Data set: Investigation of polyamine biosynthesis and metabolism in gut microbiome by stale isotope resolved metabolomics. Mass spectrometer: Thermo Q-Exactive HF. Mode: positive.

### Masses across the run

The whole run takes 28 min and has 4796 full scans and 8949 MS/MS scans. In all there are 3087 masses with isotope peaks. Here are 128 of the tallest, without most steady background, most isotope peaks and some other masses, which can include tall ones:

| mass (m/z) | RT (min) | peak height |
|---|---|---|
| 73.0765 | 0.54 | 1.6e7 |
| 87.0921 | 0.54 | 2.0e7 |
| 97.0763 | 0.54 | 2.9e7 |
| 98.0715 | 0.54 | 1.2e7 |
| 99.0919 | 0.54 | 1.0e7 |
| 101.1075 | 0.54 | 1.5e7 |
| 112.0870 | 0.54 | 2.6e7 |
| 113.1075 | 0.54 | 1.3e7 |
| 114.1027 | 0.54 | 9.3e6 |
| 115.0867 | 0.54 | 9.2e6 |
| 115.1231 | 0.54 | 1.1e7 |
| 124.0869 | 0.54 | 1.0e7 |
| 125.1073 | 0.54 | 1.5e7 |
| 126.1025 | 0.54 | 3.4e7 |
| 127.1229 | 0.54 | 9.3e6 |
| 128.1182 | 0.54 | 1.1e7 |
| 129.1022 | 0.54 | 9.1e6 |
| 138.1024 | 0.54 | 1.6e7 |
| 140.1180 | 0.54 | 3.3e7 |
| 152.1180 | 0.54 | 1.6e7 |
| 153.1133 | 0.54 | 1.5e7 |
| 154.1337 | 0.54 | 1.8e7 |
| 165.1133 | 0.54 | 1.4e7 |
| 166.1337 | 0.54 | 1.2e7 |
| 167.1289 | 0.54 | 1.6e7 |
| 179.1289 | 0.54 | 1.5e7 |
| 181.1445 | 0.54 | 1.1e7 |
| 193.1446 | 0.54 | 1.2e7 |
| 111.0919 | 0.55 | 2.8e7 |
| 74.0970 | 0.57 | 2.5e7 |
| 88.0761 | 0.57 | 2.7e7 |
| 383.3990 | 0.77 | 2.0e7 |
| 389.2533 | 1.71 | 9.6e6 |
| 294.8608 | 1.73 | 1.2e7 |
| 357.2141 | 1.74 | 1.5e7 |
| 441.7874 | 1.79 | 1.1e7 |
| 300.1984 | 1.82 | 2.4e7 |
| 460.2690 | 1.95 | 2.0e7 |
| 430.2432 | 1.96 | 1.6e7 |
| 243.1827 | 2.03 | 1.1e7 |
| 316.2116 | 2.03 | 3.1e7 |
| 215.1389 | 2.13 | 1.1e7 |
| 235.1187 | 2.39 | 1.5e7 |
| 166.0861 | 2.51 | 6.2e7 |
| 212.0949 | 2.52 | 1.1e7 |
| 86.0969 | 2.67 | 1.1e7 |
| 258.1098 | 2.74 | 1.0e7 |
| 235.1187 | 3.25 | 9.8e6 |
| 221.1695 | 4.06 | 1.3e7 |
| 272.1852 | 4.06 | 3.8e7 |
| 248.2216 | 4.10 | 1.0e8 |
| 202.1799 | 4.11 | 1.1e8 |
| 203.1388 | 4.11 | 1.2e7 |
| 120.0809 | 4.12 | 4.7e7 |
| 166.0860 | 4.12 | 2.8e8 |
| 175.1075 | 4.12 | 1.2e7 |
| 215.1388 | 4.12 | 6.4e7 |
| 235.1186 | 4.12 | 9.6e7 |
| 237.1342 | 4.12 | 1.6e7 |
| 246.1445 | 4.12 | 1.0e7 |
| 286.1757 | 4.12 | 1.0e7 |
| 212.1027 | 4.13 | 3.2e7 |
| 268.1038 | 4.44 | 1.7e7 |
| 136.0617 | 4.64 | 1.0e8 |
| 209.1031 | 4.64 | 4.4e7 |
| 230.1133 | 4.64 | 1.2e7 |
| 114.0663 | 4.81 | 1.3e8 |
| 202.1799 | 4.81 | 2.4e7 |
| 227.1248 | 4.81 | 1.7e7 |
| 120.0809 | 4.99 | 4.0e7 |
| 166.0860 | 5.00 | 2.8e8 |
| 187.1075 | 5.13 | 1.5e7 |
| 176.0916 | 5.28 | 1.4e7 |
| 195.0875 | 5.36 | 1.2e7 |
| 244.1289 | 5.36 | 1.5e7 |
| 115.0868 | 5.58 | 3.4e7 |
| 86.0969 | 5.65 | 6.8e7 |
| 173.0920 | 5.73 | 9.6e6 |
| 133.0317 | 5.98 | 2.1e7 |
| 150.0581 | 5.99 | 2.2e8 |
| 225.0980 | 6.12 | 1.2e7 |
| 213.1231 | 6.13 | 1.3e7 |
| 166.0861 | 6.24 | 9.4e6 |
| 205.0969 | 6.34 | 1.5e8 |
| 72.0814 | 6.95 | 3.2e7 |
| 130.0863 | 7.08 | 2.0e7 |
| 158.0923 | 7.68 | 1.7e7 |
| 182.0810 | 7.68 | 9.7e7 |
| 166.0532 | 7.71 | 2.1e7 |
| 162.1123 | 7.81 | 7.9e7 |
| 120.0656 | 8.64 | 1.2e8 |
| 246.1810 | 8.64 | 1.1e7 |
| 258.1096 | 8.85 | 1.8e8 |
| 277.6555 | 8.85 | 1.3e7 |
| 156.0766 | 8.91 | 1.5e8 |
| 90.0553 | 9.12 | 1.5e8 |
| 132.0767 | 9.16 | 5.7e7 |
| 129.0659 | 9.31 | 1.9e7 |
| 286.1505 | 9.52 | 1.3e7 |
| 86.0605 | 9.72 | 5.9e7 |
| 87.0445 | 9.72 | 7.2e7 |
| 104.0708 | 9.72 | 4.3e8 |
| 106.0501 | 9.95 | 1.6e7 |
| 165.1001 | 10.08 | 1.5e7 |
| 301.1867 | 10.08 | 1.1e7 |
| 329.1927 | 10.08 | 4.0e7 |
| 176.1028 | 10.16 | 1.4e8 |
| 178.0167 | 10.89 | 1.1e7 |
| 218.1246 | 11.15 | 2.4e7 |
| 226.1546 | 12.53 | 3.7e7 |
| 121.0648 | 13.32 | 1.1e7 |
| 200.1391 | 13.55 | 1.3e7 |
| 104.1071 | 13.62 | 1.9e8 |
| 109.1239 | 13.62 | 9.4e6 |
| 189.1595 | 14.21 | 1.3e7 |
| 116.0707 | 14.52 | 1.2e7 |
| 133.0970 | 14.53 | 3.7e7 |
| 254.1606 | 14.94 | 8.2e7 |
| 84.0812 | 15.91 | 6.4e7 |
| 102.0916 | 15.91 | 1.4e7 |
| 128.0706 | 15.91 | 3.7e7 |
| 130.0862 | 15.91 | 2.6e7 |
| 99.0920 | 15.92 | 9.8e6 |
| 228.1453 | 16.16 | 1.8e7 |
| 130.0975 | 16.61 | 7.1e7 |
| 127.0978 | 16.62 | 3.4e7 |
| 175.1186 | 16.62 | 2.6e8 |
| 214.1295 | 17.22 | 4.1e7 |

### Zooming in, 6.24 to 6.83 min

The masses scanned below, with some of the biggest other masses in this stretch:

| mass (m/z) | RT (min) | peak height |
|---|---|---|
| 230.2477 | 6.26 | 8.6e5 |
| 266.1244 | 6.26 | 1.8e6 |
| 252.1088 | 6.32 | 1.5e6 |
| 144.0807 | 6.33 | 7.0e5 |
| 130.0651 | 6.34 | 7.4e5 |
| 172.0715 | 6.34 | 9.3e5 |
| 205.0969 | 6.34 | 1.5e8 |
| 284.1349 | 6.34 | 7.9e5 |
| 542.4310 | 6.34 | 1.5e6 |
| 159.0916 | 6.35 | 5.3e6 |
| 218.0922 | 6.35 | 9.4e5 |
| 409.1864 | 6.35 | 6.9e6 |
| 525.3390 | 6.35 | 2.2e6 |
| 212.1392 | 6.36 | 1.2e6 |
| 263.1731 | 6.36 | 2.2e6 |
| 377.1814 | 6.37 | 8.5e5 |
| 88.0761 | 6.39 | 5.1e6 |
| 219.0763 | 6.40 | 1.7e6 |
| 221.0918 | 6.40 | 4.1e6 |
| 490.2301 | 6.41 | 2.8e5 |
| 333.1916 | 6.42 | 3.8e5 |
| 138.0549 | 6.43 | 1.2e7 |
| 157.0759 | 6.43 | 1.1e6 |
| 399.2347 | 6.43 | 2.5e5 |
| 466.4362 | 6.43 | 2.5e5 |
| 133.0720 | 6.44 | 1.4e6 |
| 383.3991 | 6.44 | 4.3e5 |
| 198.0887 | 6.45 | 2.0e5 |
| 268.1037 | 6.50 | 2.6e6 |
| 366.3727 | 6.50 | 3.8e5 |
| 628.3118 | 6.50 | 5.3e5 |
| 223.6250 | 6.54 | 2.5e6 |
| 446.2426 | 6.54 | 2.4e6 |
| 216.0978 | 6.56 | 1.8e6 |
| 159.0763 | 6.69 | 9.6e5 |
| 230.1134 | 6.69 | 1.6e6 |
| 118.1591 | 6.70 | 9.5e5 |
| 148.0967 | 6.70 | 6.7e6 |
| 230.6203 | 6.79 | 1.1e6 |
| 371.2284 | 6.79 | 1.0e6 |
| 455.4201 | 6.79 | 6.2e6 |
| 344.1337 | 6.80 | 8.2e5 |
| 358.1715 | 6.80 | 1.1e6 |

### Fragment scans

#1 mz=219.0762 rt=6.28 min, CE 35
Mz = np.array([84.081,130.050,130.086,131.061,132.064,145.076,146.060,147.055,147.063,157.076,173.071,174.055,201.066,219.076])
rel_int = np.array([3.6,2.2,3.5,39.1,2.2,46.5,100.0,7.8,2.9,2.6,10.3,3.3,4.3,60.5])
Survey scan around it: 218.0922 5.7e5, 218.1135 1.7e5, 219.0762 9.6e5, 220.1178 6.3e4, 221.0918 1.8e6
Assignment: C11H11N2O3+; most likely C11H10N2O3 as [M+H]+. No structure assigned. Estimated probability 0.78.
Peak formulas, by exact mass: m/z 219.076 C11H11N2O3+ (precursor) | m/z 201.066 C11H9N2O2+ loss of H2O | m/z 173.071 C10H9N2O+ loss of CH2O2 | m/z 147.055 C8H7N2O+ loss of C3H4O2 | m/z 146.060 C9H8NO+ loss of C2H3NO2 | m/z 145.076 C9H9N2+ loss of C2H2O3 | m/z 131.061 C8H7N2+ loss of C3H4O3
Structure candidates for C11H10N2O3 [M+H]+, most likely first: 2-amino-3-(2-oxoindol-3-yl)propanoic acid, NC(CC1=c2ccccc2=NC1=O)C(=O)O: 7% | 3-(5-hydroxy-1H-indol-3-yl)-2-iminopropanoic acid, N=C(Cc1c[nH]c2ccc(O)cc12)C(=O)O: 4% | none of these: 89%

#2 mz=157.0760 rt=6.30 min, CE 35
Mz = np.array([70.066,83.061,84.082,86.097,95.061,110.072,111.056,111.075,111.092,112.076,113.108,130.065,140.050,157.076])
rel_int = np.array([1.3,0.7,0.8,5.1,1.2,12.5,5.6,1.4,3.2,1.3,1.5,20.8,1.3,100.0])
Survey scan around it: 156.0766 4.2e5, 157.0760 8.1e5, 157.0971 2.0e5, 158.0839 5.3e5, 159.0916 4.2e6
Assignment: C10H9N2+; most likely C10H8N2 as [M+H]+. No structure assigned.

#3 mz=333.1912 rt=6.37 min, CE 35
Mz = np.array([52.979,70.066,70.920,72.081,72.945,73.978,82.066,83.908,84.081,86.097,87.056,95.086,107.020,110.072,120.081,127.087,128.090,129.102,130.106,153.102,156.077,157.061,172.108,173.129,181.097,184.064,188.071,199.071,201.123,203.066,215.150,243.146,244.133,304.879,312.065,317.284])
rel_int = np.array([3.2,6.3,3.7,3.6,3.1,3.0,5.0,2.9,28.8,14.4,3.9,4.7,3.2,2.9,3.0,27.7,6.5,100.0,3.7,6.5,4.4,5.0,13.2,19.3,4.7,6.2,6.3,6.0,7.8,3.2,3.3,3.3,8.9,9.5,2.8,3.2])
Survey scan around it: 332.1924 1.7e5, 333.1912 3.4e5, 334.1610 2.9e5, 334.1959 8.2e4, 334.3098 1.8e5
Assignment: Low-mass fragments fit 129.102 C6H13N2O+, 127.087 C6H11N2O+, 86.097 C5H12N+, 84.081 C5H10N+, 82.066 C5H8N+, 70.066 C4H8N+. Commonly read as 84.081 (lysine or pipecolate immonium), though other structures fit. Tentative formulas, best first: C17H25N4O3+, score 0.27. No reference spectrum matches.

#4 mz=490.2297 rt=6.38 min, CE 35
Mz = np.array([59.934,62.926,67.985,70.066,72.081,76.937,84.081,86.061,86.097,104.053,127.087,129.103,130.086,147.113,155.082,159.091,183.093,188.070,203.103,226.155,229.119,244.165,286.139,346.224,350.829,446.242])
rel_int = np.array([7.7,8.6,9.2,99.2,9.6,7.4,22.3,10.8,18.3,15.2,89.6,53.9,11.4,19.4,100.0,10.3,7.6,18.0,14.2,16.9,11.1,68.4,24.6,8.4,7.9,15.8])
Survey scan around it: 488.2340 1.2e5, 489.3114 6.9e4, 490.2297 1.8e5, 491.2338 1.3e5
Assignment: Mass differences fit CO2 to 446.242. Low-mass fragments fit 130.086 C6H12NO2+, 129.103 C6H13N2O+, 127.087 C6H11N2O+, 86.097 C5H12N+, 86.061 C4H8NO+, 84.081 C5H10N+, 72.081 C4H10N+, 70.066 C4H8N+. Commonly read as 86.097 (leucine or isoleucine immonium), 84.081 (lysine or pipecolate immonium), 70.066 (proline immonium), though other structures fit. No formula scored well. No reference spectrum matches.

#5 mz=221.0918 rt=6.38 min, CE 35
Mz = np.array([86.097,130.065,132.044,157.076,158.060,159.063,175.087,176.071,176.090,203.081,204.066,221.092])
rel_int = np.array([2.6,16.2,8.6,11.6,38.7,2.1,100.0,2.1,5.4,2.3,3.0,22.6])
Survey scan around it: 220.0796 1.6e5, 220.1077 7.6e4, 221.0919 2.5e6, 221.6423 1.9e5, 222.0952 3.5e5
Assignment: [M+H]+ of C11H12N2O3; best candidate, uncertain: Oxindolylalanine, NC(CC1C(=O)Nc2ccccc21)C(=O)O. Estimated probability 0.64. Likely class: Indoles and derivatives.
Peak formulas, by exact mass: m/z 221.092 C11H13N2O3+ (precursor) | m/z 175.087 C10H11N2O+ loss of CH2O2 | m/z 158.060 C10H8NO+ loss of CH5NO2 | m/z 157.076 C10H9N2+ loss of CH2O2 + H2O | m/z 132.044 C8H6NO+ loss of C3H7NO2 | m/z 130.065 C9H8N+ loss of C2H5NO3
Structure candidates for C11H12N2O3 [M+H]+, most likely first: Oxindolylalanine, NC(CC1C(=O)Nc2ccccc21)C(=O)O: 64% | O=C(O)C1CC2c3ccccc3NOC2N1: 4% | 2-(3-amino-2-oxo-3,4-dihydro-1H-quinolin-4-yl)acetic acid, NC1C(=O)Nc2ccccc2C1CC(=O)O: 4% | O=C(O)C1CC2(O)c3ccccc3NC2N1: 3% | none of these: 25%

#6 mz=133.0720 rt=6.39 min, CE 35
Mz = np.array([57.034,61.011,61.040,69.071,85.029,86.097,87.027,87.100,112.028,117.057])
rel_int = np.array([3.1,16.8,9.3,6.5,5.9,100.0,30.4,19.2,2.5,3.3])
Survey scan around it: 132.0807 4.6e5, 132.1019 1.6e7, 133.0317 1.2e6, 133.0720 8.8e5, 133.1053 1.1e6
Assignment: Composition C3H9N4O2+; not identified further. Some main peaks are unassigned, so the spectrum may be mixed. The spectrum may be mixed.

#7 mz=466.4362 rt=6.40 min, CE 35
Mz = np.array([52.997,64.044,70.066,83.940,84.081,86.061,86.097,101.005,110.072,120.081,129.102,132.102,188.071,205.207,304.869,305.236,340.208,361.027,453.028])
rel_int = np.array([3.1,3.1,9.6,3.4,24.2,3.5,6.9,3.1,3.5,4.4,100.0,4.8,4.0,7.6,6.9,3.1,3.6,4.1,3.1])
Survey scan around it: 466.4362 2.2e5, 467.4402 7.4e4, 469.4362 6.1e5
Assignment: Tentative formulas, best first: C28H56N3O2+, score 0.80. If right, neutral C28H55N3O2, [M+H]+. Under C28H56N3O2+: fragments: 132.102 C6H14NO2+, 129.102 C6H13N2O+, 120.081 C8H10N+, 86.097 C5H12N+, 84.081 C5H10N+, 70.066 C4H8N+. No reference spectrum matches.

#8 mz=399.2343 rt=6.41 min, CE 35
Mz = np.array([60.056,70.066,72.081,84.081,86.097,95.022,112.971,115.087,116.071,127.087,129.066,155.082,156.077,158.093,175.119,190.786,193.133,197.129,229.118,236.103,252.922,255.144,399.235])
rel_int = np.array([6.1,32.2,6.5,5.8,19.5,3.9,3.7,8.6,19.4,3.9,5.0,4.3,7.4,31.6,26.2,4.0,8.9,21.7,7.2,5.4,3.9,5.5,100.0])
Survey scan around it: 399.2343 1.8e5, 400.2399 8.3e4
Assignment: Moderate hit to Pyroglutamylisoleucylarginine, CCC(C)C(NC(=O)C1CCC(=O)N1)C(=O)NC(CCCN=C(N)N)C(=O)O; C17H30N6O5 as [M+H]+. The formula is firmer than the structure. (Polypeptides).
Peak formulas, by exact mass: m/z 399.235 C17H31N6O5+ (precursor) | m/z 197.129 C10H17N2O2+ | m/z 175.119 C6H15N4O2+ | m/z 158.093 C6H12N3O2+ | m/z 129.066 C5H9N2O2+ | m/z 116.071 C5H10NO2+ | m/z 115.087 C5H11N2O+ | m/z 86.097 C5H12N+ | m/z 84.081 C5H10N+ | m/z 72.081 C4H10N+ | m/z 70.066 C4H8N+

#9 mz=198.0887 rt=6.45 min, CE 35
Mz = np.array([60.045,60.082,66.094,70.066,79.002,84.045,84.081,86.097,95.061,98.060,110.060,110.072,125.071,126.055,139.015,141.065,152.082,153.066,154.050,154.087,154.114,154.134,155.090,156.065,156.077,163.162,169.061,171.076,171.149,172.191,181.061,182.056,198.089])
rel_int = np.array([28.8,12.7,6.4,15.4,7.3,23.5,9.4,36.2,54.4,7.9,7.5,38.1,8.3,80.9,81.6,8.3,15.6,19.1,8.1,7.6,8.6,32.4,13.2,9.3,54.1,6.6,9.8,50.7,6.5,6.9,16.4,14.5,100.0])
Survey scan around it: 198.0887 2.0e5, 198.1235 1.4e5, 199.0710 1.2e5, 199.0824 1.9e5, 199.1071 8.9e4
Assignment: Ion formula probably C6H17NO4P+. This spectrum alone may not be enough to confirm it.

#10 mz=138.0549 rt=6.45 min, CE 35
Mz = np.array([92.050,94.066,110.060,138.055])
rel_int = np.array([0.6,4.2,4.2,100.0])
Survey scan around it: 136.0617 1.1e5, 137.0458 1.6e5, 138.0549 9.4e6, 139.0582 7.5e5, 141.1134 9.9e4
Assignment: Composition C7H8NO2+; not identified further. Estimated probability 1.00. Likely class: Pyridines and derivatives.
Peak formulas, by exact mass: m/z 138.055 C7H8NO2+ (precursor) | m/z 110.060 C6H8NO+ loss of CO | m/z 94.066 C6H8N+ loss of CO2 | m/z 92.050 C6H6N+ loss of CH2O2

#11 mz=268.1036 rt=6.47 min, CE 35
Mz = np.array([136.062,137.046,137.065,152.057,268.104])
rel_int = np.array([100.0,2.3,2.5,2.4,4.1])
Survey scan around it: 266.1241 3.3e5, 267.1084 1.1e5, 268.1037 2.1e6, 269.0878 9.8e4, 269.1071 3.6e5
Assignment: [M+H]+ of C10H13N5O4; best candidate, uncertain: Adenosine, Nc1ncnc2c1ncn2C1OC(CO)C(O)C1O. Estimated probability 0.52.
Peak formulas, by exact mass: m/z 268.104 C10H14N5O4+ (precursor) | m/z 136.062 C5H6N5+ loss of C5H8O4
Structure candidates for C10H13N5O4 [M+H]+, most likely first: Adenosine, Nc1ncnc2c1ncn2C1OC(CO)C(O)C1O: 52% | 5-[(6-aminopurin-9-yl)methyl]oxolane-2,3,4-triol, Nc1ncnc2c1ncn2CC1OC(O)C(O)C1O: 4% | none of these: 44%

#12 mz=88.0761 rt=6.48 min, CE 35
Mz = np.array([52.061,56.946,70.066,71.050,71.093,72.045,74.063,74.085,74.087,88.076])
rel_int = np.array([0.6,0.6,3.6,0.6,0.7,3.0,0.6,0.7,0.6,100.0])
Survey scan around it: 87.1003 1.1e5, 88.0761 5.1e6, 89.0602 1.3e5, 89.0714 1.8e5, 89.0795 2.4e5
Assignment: Mass differences fit NH3 to 71.050, H2O to 70.066. Low-mass fragments fit 72.045 C3H6NO+, 70.066 C4H8N+. Commonly read as 70.066 (proline immonium), though other structures fit. No formula scored well. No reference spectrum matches.

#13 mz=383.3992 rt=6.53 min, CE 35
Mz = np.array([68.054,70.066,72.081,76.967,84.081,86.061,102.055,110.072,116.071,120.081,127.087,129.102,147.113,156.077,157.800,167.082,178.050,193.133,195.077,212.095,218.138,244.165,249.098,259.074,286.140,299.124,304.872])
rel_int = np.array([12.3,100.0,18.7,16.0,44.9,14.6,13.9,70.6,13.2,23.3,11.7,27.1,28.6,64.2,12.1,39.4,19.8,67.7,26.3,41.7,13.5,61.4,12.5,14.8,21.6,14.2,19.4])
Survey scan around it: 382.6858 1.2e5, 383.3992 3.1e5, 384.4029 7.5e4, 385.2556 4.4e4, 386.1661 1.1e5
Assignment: Composition C24H51N2O+; not identified further. Another ion of the same compound would help confirm this. Some main peaks are unassigned, so the spectrum may be mixed.

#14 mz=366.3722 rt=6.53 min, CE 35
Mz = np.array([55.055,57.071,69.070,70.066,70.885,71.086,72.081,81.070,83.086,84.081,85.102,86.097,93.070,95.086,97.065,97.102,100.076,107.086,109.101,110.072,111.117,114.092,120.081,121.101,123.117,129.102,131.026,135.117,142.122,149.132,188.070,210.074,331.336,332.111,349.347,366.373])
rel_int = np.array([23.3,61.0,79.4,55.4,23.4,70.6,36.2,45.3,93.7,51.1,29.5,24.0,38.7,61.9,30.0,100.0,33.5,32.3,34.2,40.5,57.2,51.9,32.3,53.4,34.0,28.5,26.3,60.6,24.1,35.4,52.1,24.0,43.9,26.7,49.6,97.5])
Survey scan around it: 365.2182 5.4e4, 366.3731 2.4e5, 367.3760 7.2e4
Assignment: Composition C24H48NO+; not identified further. Estimated probability 0.99.
Peak formulas, by exact mass: m/z 366.373 C24H48NO+ (precursor) | m/z 349.347 C24H45O+ loss of NH3 | m/z 331.336 C24H43+ loss of H2O + NH3 | m/z 149.132 C11H17+ | m/z 142.122 C8H16NO+ | m/z 135.117 C10H15+ | m/z 123.117 C9H15+ | m/z 121.101 C9H13+ | m/z 114.092 C6H12NO+ | m/z 111.117 C8H15+ | m/z 109.101 C8H13+ | m/z 107.086 C8H11+ | m/z 100.076 C5H10NO+ | m/z 97.102 C7H13+ | m/z 97.065 C6H9O+ | m/z 95.086 C7H11+ | m/z 93.070 C7H9+ | m/z 86.097 C5H12N+ | m/z 85.102 C6H13+ | m/z 84.081 C5H10N+ | m/z 83.086 C6H11+ | m/z 81.070 C6H9+ | m/z 72.081 C4H10N+ | m/z 71.086 C5H11+ | m/z 70.066 C4H8N+ | m/z 69.070 C5H9+ | m/z 57.071 C4H9+ | m/z 55.055 C4H7+

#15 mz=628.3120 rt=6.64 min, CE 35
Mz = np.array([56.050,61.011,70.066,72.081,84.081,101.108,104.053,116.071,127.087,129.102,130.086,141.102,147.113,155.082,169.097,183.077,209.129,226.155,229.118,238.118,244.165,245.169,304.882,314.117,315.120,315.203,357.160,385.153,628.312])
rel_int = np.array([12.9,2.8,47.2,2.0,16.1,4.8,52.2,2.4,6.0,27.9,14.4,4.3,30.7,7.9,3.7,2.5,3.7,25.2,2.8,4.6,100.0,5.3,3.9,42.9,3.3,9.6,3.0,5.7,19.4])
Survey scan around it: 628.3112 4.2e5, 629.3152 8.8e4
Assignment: C27H46N7O8S+; most likely C27H45N7O8S as [M+H]+. No structure assigned. Estimated probability 0.90. Likely class: Polypeptides.
Peak formulas, by exact mass: m/z 628.312 C27H46N7O8S+ (precursor) | m/z 244.165 C11H22N3O3+ | m/z 238.118 C11H16N3O3+ | m/z 226.155 C11H20N3O2+ | m/z 155.082 C7H11N2O2+ | m/z 147.113 C6H15N2O2+ | m/z 141.102 C7H13N2O+ | m/z 130.086 C6H12NO2+ | m/z 129.102 C6H13N2O+ | m/z 127.087 C6H11N2O+ | m/z 104.053 C4H10NS+ | m/z 101.108 C5H13N2+ | m/z 84.081 C5H10N+ | m/z 70.066 C4H8N+ | m/z 56.050 C3H6N+
Structure candidates for C27H45N7O8S [M+H]+, most likely first: CSCCC(NC(=O)C(C)NC(=O)C1CCC(=O)N1)C(=O)NC(C)C(=O)N1CCCC1C(=O)NC(CCCCN)C(=O)O (in silico): 14% | none of these: 86%

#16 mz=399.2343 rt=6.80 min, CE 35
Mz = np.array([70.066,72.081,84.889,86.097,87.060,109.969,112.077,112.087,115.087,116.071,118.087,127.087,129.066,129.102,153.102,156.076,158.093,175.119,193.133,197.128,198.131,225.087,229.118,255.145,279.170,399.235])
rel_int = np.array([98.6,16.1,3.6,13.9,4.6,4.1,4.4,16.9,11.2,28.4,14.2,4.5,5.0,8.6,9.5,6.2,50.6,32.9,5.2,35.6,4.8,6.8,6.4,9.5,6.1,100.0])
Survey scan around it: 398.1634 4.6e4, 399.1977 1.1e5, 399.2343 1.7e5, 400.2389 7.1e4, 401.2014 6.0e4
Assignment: C17H31N6O5+; most likely C17H30N6O5 as [M+H]+. No structure assigned. Estimated probability 0.92. Likely class: Polypeptides.
Peak formulas, by exact mass: m/z 399.235 C17H31N6O5+ (precursor) | m/z 279.170 C15H23N2O3+ loss of C2H8N4O2 | m/z 255.145 C11H19N4O3+ loss of C6H12N2O2 | m/z 225.087 C10H13N2O4+ loss of C7H18N4O | m/z 197.128 C10H17N2O2+ | m/z 193.133 C11H17N2O+ | m/z 175.119 C6H15N4O2+ | m/z 158.093 C6H12N3O2+ | m/z 156.076 C6H10N3O2+ | m/z 153.102 C8H13N2O+ | m/z 129.102 C6H13N2O+ | m/z 129.066 C5H9N2O2+ | m/z 127.087 C6H11N2O+ | m/z 118.087 C5H12NO2+ | m/z 116.071 C5H10NO2+ | m/z 115.087 C5H11N2O+ | m/z 112.087 C5H10N3+ | m/z 86.097 C5H12N+ | m/z 72.081 C4H10N+ | m/z 70.066 C4H8N+
Structure candidates for C17H30N6O5 [M+H]+, most likely first: Pyroglutamylisoleucylarginine, CCC(C)C(NC(=O)C1CCC(=O)N1)C(=O)NC(CCCN=C(N)N)C(=O)O: 21% | CC(C)CC(NC(=O)C1CCC(=O)N1)C(=O)NC(CCCN=C(N)N)C(=O)O: 13% | none of these: 66%

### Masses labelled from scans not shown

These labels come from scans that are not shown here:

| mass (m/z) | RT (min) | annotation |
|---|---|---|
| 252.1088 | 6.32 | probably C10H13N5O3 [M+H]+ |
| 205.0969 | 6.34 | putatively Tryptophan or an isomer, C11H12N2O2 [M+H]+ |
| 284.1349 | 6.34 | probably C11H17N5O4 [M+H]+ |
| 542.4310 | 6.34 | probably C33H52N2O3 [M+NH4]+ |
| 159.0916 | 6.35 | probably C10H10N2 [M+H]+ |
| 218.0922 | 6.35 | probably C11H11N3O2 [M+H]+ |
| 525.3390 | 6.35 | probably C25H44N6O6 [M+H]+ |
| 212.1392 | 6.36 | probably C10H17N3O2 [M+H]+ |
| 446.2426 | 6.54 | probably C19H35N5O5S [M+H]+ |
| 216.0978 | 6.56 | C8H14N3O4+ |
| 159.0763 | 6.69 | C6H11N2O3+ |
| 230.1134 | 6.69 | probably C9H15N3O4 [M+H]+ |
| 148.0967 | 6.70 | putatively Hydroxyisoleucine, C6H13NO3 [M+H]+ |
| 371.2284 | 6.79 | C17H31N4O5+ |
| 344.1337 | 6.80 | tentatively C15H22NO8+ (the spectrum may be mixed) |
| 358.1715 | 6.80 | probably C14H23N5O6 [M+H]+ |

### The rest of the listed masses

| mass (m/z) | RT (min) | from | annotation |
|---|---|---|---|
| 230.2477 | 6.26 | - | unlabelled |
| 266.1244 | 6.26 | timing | probably [M+H-H2O]+ of the molecule that gives 284.1349 (C11H17N5O4) |
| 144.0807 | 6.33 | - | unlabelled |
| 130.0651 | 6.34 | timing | probably an in-source fragment of the molecule that gives 221.0918 (tentatively Oxindolylalanine) |
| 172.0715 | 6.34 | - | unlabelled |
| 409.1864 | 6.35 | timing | probably [2M+H]+ of the molecule that gives 205.0969 (putatively Tryptophan or an isomer) |
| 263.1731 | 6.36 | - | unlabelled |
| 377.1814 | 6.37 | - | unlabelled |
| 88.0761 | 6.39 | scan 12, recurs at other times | unlabelled (perhaps background, or a peak's tail) |
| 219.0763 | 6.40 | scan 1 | probably C11H10N2O3 [M+H]+ |
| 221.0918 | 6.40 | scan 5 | tentatively Oxindolylalanine, C11H12N2O3 [M+H]+ |
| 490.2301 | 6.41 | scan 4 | unlabelled |
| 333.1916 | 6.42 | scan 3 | unlabelled |
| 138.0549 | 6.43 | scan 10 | C7H8NO2+ |
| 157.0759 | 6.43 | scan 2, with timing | C10H9N2+, probably an in-source fragment of the molecule that gives 221.0918 (tentatively Oxindolylalanine) |
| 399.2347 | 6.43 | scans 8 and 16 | tentatively Pyroglutamylisoleucylarginine or an isomer, C17H30N6O5 [M+H]+ |
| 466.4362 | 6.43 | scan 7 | unlabelled |
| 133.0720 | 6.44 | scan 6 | probably C3H9N4O2+ (the spectrum may be mixed) |
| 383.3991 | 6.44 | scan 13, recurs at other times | probably C24H51N2O+ (the spectrum may be mixed) (perhaps background, or a peak's tail) |
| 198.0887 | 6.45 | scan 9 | tentatively C6H17NO4P+ |
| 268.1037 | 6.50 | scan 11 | tentatively Adenosine, C10H13N5O4 [M+H]+ |
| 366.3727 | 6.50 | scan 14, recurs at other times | C24H48NO+ (perhaps background, or a peak's tail) |
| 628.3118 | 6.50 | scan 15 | probably C27H45N7O8S [M+H]+ |
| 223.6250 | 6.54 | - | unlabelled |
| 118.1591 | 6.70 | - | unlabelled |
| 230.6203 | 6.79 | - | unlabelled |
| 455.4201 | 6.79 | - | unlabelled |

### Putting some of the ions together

- At 6.34 min, 2 masses probably come from one molecule, putatively Tryptophan or an isomer (C11H12N2O2): 205.0969 [M+H]+ and 409.1864 [2M+H]+.
- At 6.34 min, 2 masses probably come from one molecule, C11H17N5O4: 284.1349 [M+H]+ and 266.1244 [M+H-H2O]+.
- At 6.40 min, 3 masses probably come from one molecule, tentatively Oxindolylalanine (C11H12N2O3): 221.0918 [M+H]+, 130.0651 fragment and 157.0759 fragment.